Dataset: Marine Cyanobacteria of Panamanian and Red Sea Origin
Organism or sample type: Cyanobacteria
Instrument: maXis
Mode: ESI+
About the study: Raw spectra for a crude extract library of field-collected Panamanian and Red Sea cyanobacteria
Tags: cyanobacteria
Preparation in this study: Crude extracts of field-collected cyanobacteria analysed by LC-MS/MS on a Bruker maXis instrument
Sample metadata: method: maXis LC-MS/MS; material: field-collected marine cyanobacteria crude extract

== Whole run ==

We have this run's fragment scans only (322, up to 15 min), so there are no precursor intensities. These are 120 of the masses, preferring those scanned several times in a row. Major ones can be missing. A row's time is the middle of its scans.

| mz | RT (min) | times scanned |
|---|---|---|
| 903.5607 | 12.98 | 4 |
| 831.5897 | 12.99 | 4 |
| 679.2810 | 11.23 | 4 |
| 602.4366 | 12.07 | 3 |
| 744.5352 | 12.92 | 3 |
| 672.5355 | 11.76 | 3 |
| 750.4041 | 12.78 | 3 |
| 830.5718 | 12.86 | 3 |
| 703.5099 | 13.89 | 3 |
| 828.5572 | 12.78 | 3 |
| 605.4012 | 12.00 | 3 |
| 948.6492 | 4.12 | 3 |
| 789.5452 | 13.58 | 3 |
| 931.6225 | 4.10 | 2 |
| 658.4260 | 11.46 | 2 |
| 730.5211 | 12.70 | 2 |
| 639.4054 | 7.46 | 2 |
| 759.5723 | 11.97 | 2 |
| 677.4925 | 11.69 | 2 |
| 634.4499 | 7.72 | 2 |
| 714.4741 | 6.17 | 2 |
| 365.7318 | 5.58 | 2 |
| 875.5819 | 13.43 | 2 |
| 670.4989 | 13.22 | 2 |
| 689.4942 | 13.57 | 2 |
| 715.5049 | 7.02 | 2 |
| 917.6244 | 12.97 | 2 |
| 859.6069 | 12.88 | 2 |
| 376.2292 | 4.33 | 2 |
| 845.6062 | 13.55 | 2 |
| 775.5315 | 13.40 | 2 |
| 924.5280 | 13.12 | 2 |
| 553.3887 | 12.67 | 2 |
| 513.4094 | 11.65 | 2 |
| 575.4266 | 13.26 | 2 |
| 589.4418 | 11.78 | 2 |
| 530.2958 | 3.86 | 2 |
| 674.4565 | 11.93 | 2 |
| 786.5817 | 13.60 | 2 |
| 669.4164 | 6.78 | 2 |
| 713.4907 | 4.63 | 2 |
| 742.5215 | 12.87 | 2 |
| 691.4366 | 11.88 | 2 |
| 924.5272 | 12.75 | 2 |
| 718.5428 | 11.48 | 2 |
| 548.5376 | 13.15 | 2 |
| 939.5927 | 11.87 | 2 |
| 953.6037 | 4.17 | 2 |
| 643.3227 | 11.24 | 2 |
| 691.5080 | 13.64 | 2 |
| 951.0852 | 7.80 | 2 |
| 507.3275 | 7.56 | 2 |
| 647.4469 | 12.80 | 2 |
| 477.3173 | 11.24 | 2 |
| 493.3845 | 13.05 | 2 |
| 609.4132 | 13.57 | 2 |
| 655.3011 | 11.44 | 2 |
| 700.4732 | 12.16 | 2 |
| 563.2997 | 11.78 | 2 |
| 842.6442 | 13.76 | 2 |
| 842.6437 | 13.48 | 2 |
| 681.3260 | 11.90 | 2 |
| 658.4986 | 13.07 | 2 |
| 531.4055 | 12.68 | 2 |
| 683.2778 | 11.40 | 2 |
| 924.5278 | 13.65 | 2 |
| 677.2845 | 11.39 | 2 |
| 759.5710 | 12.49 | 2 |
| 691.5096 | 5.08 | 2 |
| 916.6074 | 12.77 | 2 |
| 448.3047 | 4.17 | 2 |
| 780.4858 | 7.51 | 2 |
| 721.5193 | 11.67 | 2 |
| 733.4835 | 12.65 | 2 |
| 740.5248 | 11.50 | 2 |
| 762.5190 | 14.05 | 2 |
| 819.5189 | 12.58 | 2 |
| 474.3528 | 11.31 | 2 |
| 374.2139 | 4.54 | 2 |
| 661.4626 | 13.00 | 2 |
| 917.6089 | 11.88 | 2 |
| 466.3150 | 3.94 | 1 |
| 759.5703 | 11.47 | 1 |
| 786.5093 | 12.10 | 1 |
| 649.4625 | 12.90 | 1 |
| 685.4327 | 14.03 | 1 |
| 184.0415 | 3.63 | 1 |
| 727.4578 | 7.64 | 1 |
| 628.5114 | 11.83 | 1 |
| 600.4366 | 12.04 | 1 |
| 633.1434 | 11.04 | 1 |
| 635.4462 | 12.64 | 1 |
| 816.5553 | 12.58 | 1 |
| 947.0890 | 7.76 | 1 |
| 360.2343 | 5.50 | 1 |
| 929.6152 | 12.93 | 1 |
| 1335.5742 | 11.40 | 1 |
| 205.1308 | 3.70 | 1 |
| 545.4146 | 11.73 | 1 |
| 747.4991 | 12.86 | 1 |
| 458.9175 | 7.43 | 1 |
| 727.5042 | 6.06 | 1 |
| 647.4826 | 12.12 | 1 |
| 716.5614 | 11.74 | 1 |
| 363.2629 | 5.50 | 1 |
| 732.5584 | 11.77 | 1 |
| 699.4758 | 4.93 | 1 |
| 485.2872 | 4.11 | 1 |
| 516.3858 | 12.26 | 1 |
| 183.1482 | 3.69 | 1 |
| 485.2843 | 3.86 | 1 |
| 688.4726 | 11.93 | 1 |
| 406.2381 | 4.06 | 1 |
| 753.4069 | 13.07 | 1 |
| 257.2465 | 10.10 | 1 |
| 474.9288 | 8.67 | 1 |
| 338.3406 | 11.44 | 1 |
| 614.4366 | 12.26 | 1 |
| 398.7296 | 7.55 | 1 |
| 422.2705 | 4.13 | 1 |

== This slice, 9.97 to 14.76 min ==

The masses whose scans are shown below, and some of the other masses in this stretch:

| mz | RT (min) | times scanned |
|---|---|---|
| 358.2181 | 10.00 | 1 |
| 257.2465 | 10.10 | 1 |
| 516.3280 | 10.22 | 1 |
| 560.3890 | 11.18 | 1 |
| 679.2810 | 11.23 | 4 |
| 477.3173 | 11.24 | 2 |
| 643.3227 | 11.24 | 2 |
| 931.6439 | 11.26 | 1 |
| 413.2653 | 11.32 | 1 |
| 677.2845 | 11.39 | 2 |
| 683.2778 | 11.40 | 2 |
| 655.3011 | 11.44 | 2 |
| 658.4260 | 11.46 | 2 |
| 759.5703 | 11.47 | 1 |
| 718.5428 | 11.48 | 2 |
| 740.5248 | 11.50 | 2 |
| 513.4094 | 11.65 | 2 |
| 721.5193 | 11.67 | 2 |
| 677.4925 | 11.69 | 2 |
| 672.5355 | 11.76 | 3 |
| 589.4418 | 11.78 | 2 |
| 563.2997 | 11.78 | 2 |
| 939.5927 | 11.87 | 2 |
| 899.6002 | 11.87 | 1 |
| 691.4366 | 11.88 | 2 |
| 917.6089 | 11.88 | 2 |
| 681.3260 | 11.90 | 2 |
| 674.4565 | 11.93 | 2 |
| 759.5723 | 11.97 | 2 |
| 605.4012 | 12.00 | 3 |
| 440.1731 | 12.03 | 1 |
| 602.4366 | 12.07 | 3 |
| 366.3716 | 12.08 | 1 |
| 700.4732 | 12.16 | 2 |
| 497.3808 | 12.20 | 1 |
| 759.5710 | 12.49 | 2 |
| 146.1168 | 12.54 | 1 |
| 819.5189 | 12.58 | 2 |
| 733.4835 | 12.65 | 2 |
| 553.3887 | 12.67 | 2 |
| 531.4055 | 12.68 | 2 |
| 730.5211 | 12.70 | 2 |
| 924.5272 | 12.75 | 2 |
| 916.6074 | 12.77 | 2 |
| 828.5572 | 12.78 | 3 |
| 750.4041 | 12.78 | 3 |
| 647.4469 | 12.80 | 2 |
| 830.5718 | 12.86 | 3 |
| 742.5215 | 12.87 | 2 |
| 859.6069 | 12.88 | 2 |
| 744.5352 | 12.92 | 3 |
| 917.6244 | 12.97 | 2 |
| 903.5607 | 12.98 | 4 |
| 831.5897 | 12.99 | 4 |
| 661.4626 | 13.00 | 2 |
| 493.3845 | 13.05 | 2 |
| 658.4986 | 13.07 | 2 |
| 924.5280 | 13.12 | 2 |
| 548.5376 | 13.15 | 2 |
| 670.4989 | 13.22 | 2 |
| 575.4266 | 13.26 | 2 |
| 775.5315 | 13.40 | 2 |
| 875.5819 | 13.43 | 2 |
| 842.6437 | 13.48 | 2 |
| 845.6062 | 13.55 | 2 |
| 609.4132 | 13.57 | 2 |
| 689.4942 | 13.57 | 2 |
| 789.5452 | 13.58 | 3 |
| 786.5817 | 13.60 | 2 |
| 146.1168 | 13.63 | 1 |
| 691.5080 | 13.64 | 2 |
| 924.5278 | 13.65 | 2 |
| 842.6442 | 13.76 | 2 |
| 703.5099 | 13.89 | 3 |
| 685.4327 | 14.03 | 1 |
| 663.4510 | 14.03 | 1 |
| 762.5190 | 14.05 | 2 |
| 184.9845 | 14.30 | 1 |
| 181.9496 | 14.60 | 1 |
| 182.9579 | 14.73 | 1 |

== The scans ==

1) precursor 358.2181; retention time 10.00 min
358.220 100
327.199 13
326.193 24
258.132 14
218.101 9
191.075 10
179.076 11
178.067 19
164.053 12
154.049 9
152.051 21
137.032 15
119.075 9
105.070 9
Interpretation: Tentative composition C22H32NOS+. A better scan would help confirm this. (p = 0.68).
Annotated peaks:
- m/z 358.220 precursor
- m/z 326.193 C21H28NS+ (loss of CH4O)
- m/z 258.132 C16H20NS+
- m/z 218.101 C13H16NS+
- m/z 178.067 C10H12NS+
- m/z 164.053 C9H10NS+
- m/z 105.070 C8H9+
Ranked candidates for C22H31NOS [M+H]+:
- C=CCC(CCC=CC=CCCC=Cc1csc(C2CC2C)n1)OC (in silico), p=0.07
- C=CCC(O)CCC(C)=CC=CCCC=Cc1csc(C2CC2C)n1, p=0.06
- none of these, p=0.87

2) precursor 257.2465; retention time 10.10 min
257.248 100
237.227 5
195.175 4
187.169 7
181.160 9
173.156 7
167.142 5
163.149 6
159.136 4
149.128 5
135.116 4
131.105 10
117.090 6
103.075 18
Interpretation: A weak lead: FA 15:0 methyl ester, C16H32O2, [M+H]+. (p = 0.56).
Annotated peaks:
- m/z 257.248 precursor
- m/z 195.175 C13H23O+
- m/z 187.169 C11H23O2+ (loss of C5H10)
- m/z 135.116 C10H15+
- m/z 131.105 C7H15O2+
- m/z 117.090 C6H13O2+
- m/z 103.075 C5H11O2+

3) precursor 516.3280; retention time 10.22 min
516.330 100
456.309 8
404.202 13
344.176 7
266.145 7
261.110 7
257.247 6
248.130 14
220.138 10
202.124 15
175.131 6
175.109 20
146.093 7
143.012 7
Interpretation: Likely formula C28H47NO6 ([M+Na]+, ion C28H47NNaO6+). A better scan would help confirm this. (p = 0.80).
Annotated peaks:
- m/z 516.330 precursor
- m/z 456.309 C26H43NNaO4+ (loss of C2H4O2)
- m/z 404.202 C20H31NNaO6+
- m/z 257.247 C16H33O2+
- m/z 248.130 C14H18NO3+
- m/z 202.124 C13H16NO+
- m/z 175.109 C10H16NaO+
- m/z 146.093 C8H13NNa+

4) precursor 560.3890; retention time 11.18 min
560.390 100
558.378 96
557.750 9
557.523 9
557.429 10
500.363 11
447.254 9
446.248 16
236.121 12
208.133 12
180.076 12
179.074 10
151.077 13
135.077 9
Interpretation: Tentative composition C31H55NNaO6+. A better scan would help confirm this.

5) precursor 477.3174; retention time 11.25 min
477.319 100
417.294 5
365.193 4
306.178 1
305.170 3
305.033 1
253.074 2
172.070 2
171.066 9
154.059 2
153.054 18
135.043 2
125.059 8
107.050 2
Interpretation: Likely formula C26H46O6 ([M+Na]+, ion C26H46NaO6+). (p = 0.89).
Annotated peaks:
- m/z 477.319 precursor
- m/z 417.294 C24H42NaO4+ (loss of C2H4O2)
- m/z 365.193 C18H30NaO6+
- m/z 305.170 C16H26NaO4+
- m/z 171.066 C8H11O4+
- m/z 107.050 C7H7O+
Ranked candidates for C26H46O6 [M+Na]+:
- CCCCC(CC)COC(=O)C1CCC(OC(C)=O)CC1C(=O)OCC(CC)CCCC (in silico), p=0.06
- CCCCC(CC)COC(=O)C1CC(OC(C)=O)CC(C(=O)OCC(CC)CCCC)C1 (in silico), p=0.04
- none of these, p=0.90

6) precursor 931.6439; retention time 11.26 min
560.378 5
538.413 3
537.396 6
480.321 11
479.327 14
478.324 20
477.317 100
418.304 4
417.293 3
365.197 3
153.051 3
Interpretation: Appears at about the same time as scan 5, and together they fit one molecule, C26H46O6, as [M+Na]+ there and [2M+Na]+ here. So this ion is probably C52H92NaO12+.

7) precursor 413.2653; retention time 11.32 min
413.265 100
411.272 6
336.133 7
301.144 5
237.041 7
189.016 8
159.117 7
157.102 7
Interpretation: Tentative composition C24H38NaO4+. (p = 0.62).
Annotated peaks:
- m/z 413.265 precursor
- m/z 301.144 C16H22NaO4+
- m/z 189.016 C8H6NaO4+
- m/z 159.117 C12H15+
- m/z 157.102 C12H13+
Ranked candidates for C24H38O4 [M+Na]+:
- Diisooctyl phthalate, CC(C)CCCCCOC(=O)c1ccccc1C(=O)OCCCCCC(C)C, p=0.48
- Dioctyl Phthalate, CCCCCCCCOC(=O)c1ccccc1C(=O)OCCCCCCCC, p=0.06
- CCCCCCC(C)OC(=O)c1ccccc1C(=O)OC(C)CCCCCC, p=0.03
- none of these, p=0.43

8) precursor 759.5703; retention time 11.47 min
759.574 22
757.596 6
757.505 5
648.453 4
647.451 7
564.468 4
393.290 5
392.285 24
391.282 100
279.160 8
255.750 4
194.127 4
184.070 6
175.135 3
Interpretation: Tentative composition C44H80NaO8+. (p = 0.78).
Annotated peaks:
- m/z 759.574 precursor
- m/z 647.451 C36H64NaO8+

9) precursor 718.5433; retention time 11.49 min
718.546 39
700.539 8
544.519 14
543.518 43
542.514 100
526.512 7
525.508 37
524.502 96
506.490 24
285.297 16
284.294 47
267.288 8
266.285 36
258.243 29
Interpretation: [M+H]+ of C39H75NO10; probably CCCCCCCCCCCCCCCC(O)C(COC1OC(C(=O)O)C(O)C(O)C1O)NC(=O)C(O)CCCCCCCCCCCCC or a near isomer. (p = 0.74).
Annotated peaks:
- m/z 718.546 precursor
- m/z 700.539 C39H74NO9+ (loss of H2O)
- m/z 542.514 C33H68NO4+
- m/z 524.502 C33H66NO3+
- m/z 506.490 C33H64NO2+
- m/z 284.294 C18H38NO+
- m/z 266.285 C18H36N+
- m/z 258.243 C15H32NO2+

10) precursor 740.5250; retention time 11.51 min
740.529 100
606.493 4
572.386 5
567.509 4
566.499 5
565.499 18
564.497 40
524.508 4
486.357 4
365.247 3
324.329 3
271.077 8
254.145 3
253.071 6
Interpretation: Elutes with scan 9, and the two masses fit one molecule, C39H75NO10, as [M+H]+ there and [M+Na]+ here. From this scan alone: Tentative composition C39H76NNaO8P+. This ion alone may not settle the call. (p = 0.58).
Annotated peaks:
- m/z 740.529 precursor
- m/z 524.508 C33H66NO3+
- m/z 324.329 C21H42NO+

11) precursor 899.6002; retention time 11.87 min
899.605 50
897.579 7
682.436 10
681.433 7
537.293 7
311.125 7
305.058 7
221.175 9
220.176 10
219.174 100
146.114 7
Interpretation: Tentative composition C56H83O9+. (p = 0.67).
Annotated peaks:
- m/z 899.605 precursor
- m/z 681.433 C41H61O8+
- m/z 311.125 C19H19O4+
- m/z 221.175 C11H25O4+
- m/z 219.174 C15H23O+
Ranked candidates for C56H84O10 [M+H-H2O]+:
- CC(C)(C)c1cc(CCC(=O)OCC(CO)(COC(=O)CCc2cc(C(C)(C)C)c(O)c(C(C)(C)C)c2)COC(=O)CCc2cc(C(C)(C)C)c(O)c(C(C)(C)C)c2)cc(C(C)(C)C)c1O, p=0.32
- none of these, p=0.68

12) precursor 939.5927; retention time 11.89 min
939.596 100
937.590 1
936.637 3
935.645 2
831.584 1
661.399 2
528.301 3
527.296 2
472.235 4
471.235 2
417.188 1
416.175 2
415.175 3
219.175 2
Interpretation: [M+Na]+ of C56H84O10; a weak lead is CC(C)(C)c1cc(CCC(=O)OCC(CO)(COC(=O)CCc2cc(C(C)(C)C)c(O)c(C(C)(C)C)c2)COC(=O)CCc2cc(C(C)(C)C)c(O)c(C(C)(C)C)c2)cc(C(C)(C)C)c1O or something close to it. (p = 0.51).
Annotated peaks:
- m/z 939.596 precursor
- m/z 219.175 C15H23O+
Ranked candidates for C56H84O10 [M+Na]+:
- CC(C)(C)c1cc(CCC(=O)OCC(CO)(COC(=O)CCc2cc(C(C)(C)C)c(O)c(C(C)(C)C)c2)COC(=O)CCc2cc(C(C)(C)C)c(O)c(C(C)(C)C)c2)cc(C(C)(C)C)c1O, p=0.43
- COCC(COC(=O)CCc1cc(C(C)C)c(O)c(C(C)(C)C)c1)(COC(=O)CCc1cc(C(C)(C)C)c(O)c(C(C)(C)C)c1)COC(=O)CCc1cc(C(C)(C)C)c(O)c(C(C)(C)C)c1, p=0.08
- none of these, p=0.49

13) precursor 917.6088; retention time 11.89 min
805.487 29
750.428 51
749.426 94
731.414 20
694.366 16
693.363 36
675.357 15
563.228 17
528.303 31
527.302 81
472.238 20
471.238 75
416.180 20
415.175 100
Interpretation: Comes out with scan 12, and the two masses fit one molecule, C56H84O10, as [M+Na]+ there and [M+H]+ here. Tentatively CC(C)(C)c1cc(CCC(=O)OCC(CO)(COC(=O)CCc2cc(C(C)(C)C)c(O)c(C(C)(C)C)c2)COC(=O)CCc2cc(C(C)(C)C)c(O)c(C(C)(C)C)c2)cc(C(C)(C)C)c1O (C56H84O10, [M+H]+). (p = 0.57).
Annotated peaks:
- m/z 805.487 C48H69O10+
- m/z 749.426 C44H61O10+
- m/z 731.414 C44H59O9+
- m/z 693.363 C40H53O10+
- m/z 675.357 C40H51O9+
- m/z 563.228 C32H35O9+
- m/z 527.302 C31H43O7+
- m/z 471.238 C27H35O7+
- m/z 415.175 C23H27O7+
Ranked candidates for C56H84O10 [M+H]+:
- CC(C)(C)c1cc(CCC(=O)OCC(CO)(COC(=O)CCc2cc(C(C)(C)C)c(O)c(C(C)(C)C)c2)COC(=O)CCc2cc(C(C)(C)C)c(O)c(C(C)(C)C)c2)cc(C(C)(C)C)c1O, p=0.57
- none of these, p=0.43

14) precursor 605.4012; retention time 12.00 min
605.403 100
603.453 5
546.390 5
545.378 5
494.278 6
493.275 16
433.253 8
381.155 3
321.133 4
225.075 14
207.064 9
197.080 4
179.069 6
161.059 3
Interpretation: Likely formula C33H58O8 ([M+Na]+, ion C33H58NaO8+). (p = 0.77).
Annotated peaks:
- m/z 605.403 precursor
- m/z 545.378 C31H54NaO6+ (loss of C2H4O2)
- m/z 493.275 C25H42NaO8+
- m/z 433.253 C23H38NaO6+
- m/z 381.155 C17H26NaO8+

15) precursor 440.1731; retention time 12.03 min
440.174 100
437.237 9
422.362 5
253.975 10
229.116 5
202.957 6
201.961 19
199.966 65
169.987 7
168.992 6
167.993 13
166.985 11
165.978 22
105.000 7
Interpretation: Likely formula C22H33NO2S3 ([M+H]+, ion C22H34NO2S3+).

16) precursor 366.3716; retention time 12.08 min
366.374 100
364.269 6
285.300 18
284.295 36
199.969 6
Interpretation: [M+H]+ of C24H47NO; a weak lead is N-cyclohexyloctadecanamide, CCCCCCCCCCCCCCCCCC(=O)NC1CCCCC1 or something close to it. (p = 0.64).
Annotated peaks:
- m/z 366.374 precursor
- m/z 284.295 C18H38NO+ (loss of C6H10)

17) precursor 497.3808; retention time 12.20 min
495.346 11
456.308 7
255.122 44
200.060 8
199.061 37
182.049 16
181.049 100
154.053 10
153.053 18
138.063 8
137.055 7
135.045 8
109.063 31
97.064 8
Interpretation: Likely formula C29H52O6 ([M+H]+, ion C29H53O6+). A better scan would help confirm this. (p = 0.73).
Annotated peaks:
- m/z 255.122 C13H19O5+
- m/z 199.061 C9H11O5+
- m/z 181.049 C9H9O4+
- m/z 135.045 C8H7O2+
- m/z 109.063 C7H9O+
- m/z 97.064 C6H9O+

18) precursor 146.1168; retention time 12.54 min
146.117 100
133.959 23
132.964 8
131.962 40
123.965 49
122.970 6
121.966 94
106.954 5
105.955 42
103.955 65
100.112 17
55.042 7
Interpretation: Reads as inorganic or metal-containing ion. (p = 0.80)

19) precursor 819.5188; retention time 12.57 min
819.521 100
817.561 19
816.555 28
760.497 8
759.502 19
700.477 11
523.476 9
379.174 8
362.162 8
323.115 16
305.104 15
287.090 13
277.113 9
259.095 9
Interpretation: Likely formula C44H76O12 ([M+Na]+, ion C44H76NaO12+). A better scan would help confirm this. (p = 0.71).
Annotated peaks:
- m/z 819.521 precursor
- m/z 759.502 C42H72NaO10+ (loss of C2H4O2)
- m/z 323.115 C16H19O7+
- m/z 305.104 C16H17O6+

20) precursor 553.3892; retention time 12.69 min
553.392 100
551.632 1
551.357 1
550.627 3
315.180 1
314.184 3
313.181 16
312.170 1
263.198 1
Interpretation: Tentative composition C30H58NaO5S+. (p = 0.71).
Ranked candidates for C30H58O5S [M+Na]+:
- Didodecyl 3,3'-sulphinylbispropionate, CCCCCCCCCCCCOC(=O)CC[S+]([O-])CCC(=O)OCCCCCCCCCCCC, p=0.36
- none of these, p=0.64

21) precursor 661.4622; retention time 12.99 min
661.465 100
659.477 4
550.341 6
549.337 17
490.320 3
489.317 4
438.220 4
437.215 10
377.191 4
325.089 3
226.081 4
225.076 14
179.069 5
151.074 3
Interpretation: Tentative composition C37H66NaO8+. (p = 0.57).
Annotated peaks:
- m/z 661.465 precursor
- m/z 549.337 C29H50NaO8+
- m/z 489.317 C27H46NaO6+
- m/z 437.215 C21H34NaO8+
- m/z 377.191 C19H30NaO6+

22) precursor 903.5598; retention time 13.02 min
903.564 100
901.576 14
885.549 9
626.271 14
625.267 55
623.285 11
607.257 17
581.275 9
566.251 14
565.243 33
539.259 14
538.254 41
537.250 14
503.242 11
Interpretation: [M+H]+ of C55H74N4O7; a weak lead is C=Cc1c(C)c2cc3nc(c4c5nc(cc6[nH]c(cc1[nH]2)c(C)c6CC)C(C)=C5C(=O)OC4(O)C(=O)OC)C(CCC(=O)OCC=C(C)CCCC(C)CCCC(C)CCCC(C)C)C3C or something close to it. (p = 0.50). Class: Tetrapyrroles and derivatives.
Annotated peaks:
- m/z 903.564 precursor
- m/z 885.549 C55H73N4O6+ (loss of H2O)
- m/z 625.267 C35H37N4O7+
- m/z 623.285 C36H39N4O6+
- m/z 607.257 C35H35N4O6+
- m/z 581.275 C34H37N4O5+
- m/z 566.251 C35H36NO6+
- m/z 565.243 C33H33N4O5+
- m/z 537.250 C32H33N4O4+

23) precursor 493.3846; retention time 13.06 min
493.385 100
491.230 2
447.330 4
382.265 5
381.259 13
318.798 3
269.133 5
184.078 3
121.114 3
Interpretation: Tentative composition C28H54NaO5+. A better scan would help confirm this.

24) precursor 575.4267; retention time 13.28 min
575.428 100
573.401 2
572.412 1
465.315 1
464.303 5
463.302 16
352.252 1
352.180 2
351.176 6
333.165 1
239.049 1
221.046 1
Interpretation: Tentative composition C33H60NaO6+. A better scan would help confirm this. (p = 0.68).
Annotated peaks:
- m/z 575.428 precursor
- m/z 465.315 C25H46NaO6+
- m/z 463.302 C25H44NaO6+
- m/z 351.176 C17H28NaO6+
- m/z 333.165 C17H26NaO5+

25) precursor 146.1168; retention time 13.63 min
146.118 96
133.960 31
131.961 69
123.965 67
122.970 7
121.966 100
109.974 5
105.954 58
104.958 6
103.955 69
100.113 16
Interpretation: Reads as inorganic or metal-containing ion. (p = 0.80)

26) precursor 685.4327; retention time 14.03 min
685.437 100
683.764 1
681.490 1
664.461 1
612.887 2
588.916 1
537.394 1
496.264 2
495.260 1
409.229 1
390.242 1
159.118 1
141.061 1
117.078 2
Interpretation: Tentative composition C42H63NaO4P+. This ion alone may not settle the call.

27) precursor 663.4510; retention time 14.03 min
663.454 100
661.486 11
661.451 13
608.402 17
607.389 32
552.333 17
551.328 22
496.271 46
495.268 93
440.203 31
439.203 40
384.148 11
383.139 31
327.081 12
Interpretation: Likely Tris(2,4-di-tert-butylphenyl)phosphate, CC(C)(C)c1ccc(OP(=O)(Oc2ccc(C(C)(C)C)cc2C(C)(C)C)Oc2ccc(C(C)(C)C)cc2C(C)(C)C)c(C(C)(C)C)c1 (C42H63O4P, [M+H]+). (p = 0.73). Class: Organic phosphoric acids and derivatives.
Annotated peaks:
- m/z 607.389 C38H56O4P+ (loss of C4H8)
- m/z 551.328 C34H48O4P+
- m/z 495.268 C30H40O4P+
- m/z 439.203 C26H32O4P+
- m/z 383.139 C22H24O4P+
Ranked candidates for C42H63O4P [M+H]+:
- Tris(2,4-di-tert-butylphenyl)phosphate, CC(C)(C)c1ccc(OP(=O)(Oc2ccc(C(C)(C)C)cc2C(C)(C)C)Oc2ccc(C(C)(C)C)cc2C(C)(C)C)c(C(C)(C)C)c1, p=0.73
- none of these, p=0.27

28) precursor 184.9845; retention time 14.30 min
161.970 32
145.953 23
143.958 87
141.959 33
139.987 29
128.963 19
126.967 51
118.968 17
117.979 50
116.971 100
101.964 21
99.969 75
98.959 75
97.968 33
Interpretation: Reads as inorganic or metal-containing ion. A better scan would help confirm this. (p = 0.65)

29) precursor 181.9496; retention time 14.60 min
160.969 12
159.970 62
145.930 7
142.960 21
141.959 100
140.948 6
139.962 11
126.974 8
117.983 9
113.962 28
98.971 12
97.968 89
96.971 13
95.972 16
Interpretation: Reads as inorganic or metal-containing ion. (p = 0.80)

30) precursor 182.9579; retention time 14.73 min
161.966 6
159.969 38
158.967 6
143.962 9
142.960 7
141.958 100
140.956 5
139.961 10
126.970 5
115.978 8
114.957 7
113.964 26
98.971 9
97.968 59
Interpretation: Reads as inorganic or metal-containing ion. (p = 0.80)

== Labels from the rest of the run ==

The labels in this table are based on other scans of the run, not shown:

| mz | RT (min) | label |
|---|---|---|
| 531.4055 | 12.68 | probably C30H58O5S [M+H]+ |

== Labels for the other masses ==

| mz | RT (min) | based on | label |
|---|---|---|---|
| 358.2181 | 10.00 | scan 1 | tentatively C22H32NOS+ |
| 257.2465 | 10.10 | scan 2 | tentatively FA 15:0 methyl ester, C16H32O2 [M+H]+ |
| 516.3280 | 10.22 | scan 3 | probably C28H47NO6 [M+Na]+ |
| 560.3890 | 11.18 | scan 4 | tentatively C31H55NNaO6+ |
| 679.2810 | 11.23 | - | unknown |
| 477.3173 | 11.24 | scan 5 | probably C26H46O6 [M+Na]+ |
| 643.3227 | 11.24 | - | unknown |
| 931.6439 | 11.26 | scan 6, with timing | probably [2M+Na]+ of the molecule that gives 477.3173 (C26H46O6) |
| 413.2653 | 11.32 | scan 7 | tentatively C24H38NaO4+ |
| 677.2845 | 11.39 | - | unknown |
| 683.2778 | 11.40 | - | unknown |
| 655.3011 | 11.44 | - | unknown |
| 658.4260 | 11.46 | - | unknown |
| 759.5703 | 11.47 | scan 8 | tentatively C44H80NaO8+ |
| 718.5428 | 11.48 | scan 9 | likely CCCCCCCCCCCCCCCC(O)C(COC1OC(C(=O)O)C(O)C(O)C1O)NC(=O)C(O)CCCCCCCCCCCCC or an isomer, C39H75NO10 [M+H]+ |
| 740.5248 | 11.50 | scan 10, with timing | tentatively C39H76NNaO8P+, though it may just be [M+Na]+ of the molecule that gives 718.5428 (C39H75NO10) |
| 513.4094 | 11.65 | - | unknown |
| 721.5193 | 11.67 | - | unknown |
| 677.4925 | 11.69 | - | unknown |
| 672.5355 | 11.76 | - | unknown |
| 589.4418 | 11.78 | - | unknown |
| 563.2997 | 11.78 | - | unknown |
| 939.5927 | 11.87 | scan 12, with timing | probably [M+Na]+ of the molecule that gives 917.6089 (C56H84O10), usually a lab contaminant |
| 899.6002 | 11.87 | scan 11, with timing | probably [M+H-H2O]+ of the molecule that gives 917.6089 (C56H84O10), usually a lab contaminant |
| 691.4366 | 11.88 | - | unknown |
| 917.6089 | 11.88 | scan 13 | tentatively CC(C)(C)c1cc(CCC(=O)OCC(CO)(COC(=O)CCc2cc(C(C)(C)C)c(O)c(C(C)(C)C)c2)COC(=O)CCc2cc(C(C)(C)C)c(O)c(C(C)(C)C)c2)cc(C(C)(C)C)c1O, C56H84O10 [M+H]+, usually a lab contaminant |
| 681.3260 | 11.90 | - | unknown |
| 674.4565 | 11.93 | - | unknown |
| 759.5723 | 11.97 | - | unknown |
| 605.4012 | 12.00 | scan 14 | probably C33H58O8 [M+Na]+ |
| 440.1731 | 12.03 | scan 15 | probably C22H33NO2S3 [M+H]+ |
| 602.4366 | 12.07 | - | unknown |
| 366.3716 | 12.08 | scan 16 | tentatively N-cyclohexyloctadecanamide or an isomer, C24H47NO [M+H]+, usually a lab contaminant |
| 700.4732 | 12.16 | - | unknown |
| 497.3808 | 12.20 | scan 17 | probably C29H52O6 [M+H]+ |
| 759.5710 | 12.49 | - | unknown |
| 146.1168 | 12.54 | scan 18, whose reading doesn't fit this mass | unknown |
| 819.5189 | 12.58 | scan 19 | probably C44H76O12 [M+Na]+ |
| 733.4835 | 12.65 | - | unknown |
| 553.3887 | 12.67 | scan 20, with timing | probably [M+Na]+ of the molecule that gives 531.4055 (C30H58O5S) |
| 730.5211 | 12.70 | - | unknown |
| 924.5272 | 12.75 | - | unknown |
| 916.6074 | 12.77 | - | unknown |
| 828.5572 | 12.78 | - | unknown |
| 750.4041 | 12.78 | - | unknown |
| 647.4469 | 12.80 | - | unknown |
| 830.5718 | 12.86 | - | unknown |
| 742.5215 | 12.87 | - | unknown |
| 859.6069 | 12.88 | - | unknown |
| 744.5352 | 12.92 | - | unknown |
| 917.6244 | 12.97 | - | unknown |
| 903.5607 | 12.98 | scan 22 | tentatively C=Cc1c(C)c2cc3nc(c4c5nc(cc6[nH]c(cc1[nH]2)c(C)c6CC)C(C)=C5C(=O)OC4(O)C(=O)OC)C(CCC(=O)OCC=C(C)CCCC(C)CCCC(C)CCCC(C)C)C3C or an isomer, C55H74N4O7 [M+H]+ |
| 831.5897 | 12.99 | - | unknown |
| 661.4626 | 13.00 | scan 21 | tentatively C37H66NaO8+ |
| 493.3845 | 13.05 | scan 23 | tentatively C28H54NaO5+ |
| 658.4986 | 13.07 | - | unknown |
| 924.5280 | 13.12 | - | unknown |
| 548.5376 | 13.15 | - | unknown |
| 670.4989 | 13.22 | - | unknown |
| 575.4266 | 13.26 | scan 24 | tentatively C33H60NaO6+ |
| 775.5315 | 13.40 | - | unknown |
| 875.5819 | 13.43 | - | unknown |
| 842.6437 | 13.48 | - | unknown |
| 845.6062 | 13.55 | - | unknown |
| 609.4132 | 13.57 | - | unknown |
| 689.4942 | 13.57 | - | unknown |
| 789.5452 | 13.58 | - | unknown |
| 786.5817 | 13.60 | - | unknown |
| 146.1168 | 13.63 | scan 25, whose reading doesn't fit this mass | unknown |
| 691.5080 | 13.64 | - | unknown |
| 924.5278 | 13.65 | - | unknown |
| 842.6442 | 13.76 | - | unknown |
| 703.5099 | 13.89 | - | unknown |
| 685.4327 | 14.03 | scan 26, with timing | probably [M+Na]+ of the molecule that gives 663.4510 (likely Tris(2,4-di-tert-butylphenyl)phosphate), usually a lab contaminant |
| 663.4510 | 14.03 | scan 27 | likely Tris(2,4-di-tert-butylphenyl)phosphate, C42H63O4P [M+H]+, usually a lab contaminant |
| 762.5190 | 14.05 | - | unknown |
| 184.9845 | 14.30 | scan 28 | probably an inorganic or metal-containing ion |
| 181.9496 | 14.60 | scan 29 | probably an inorganic or metal-containing ion |
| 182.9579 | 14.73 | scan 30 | probably an inorganic or metal-containing ion |

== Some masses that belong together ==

- At 11.24 min, 2 masses probably come from one molecule, C26H46O6: 477.3173 [M+Na]+ and 931.6439 [2M+Na]+.
- At 11.88 min, 3 masses probably come from one molecule, tentatively CC(C)(C)c1cc(CCC(=O)OCC(CO)(COC(=O)CCc2cc(C(C)(C)C)c(O)c(C(C)(C)C)c2)COC(=O)CCc2cc(C(C)(C)C)c(O)c(C(C)(C)C)c2)cc(C(C)(C)C)c1O (C56H84O10), usually a lab contaminant: 917.6089 [M+H]+, 939.5927 [M+Na]+ and 899.6002 [M+H-H2O]+.
- At 12.68 min, 2 masses probably come from one molecule, C30H58O5S: 531.4055 [M+H]+ and 553.3887 [M+Na]+.
- At 14.03 min, 2 masses probably come from one molecule, likely Tris(2,4-di-tert-butylphenyl)phosphate (C42H63O4P), usually a lab contaminant: 663.4510 [M+H]+ and 685.4327 [M+Na]+.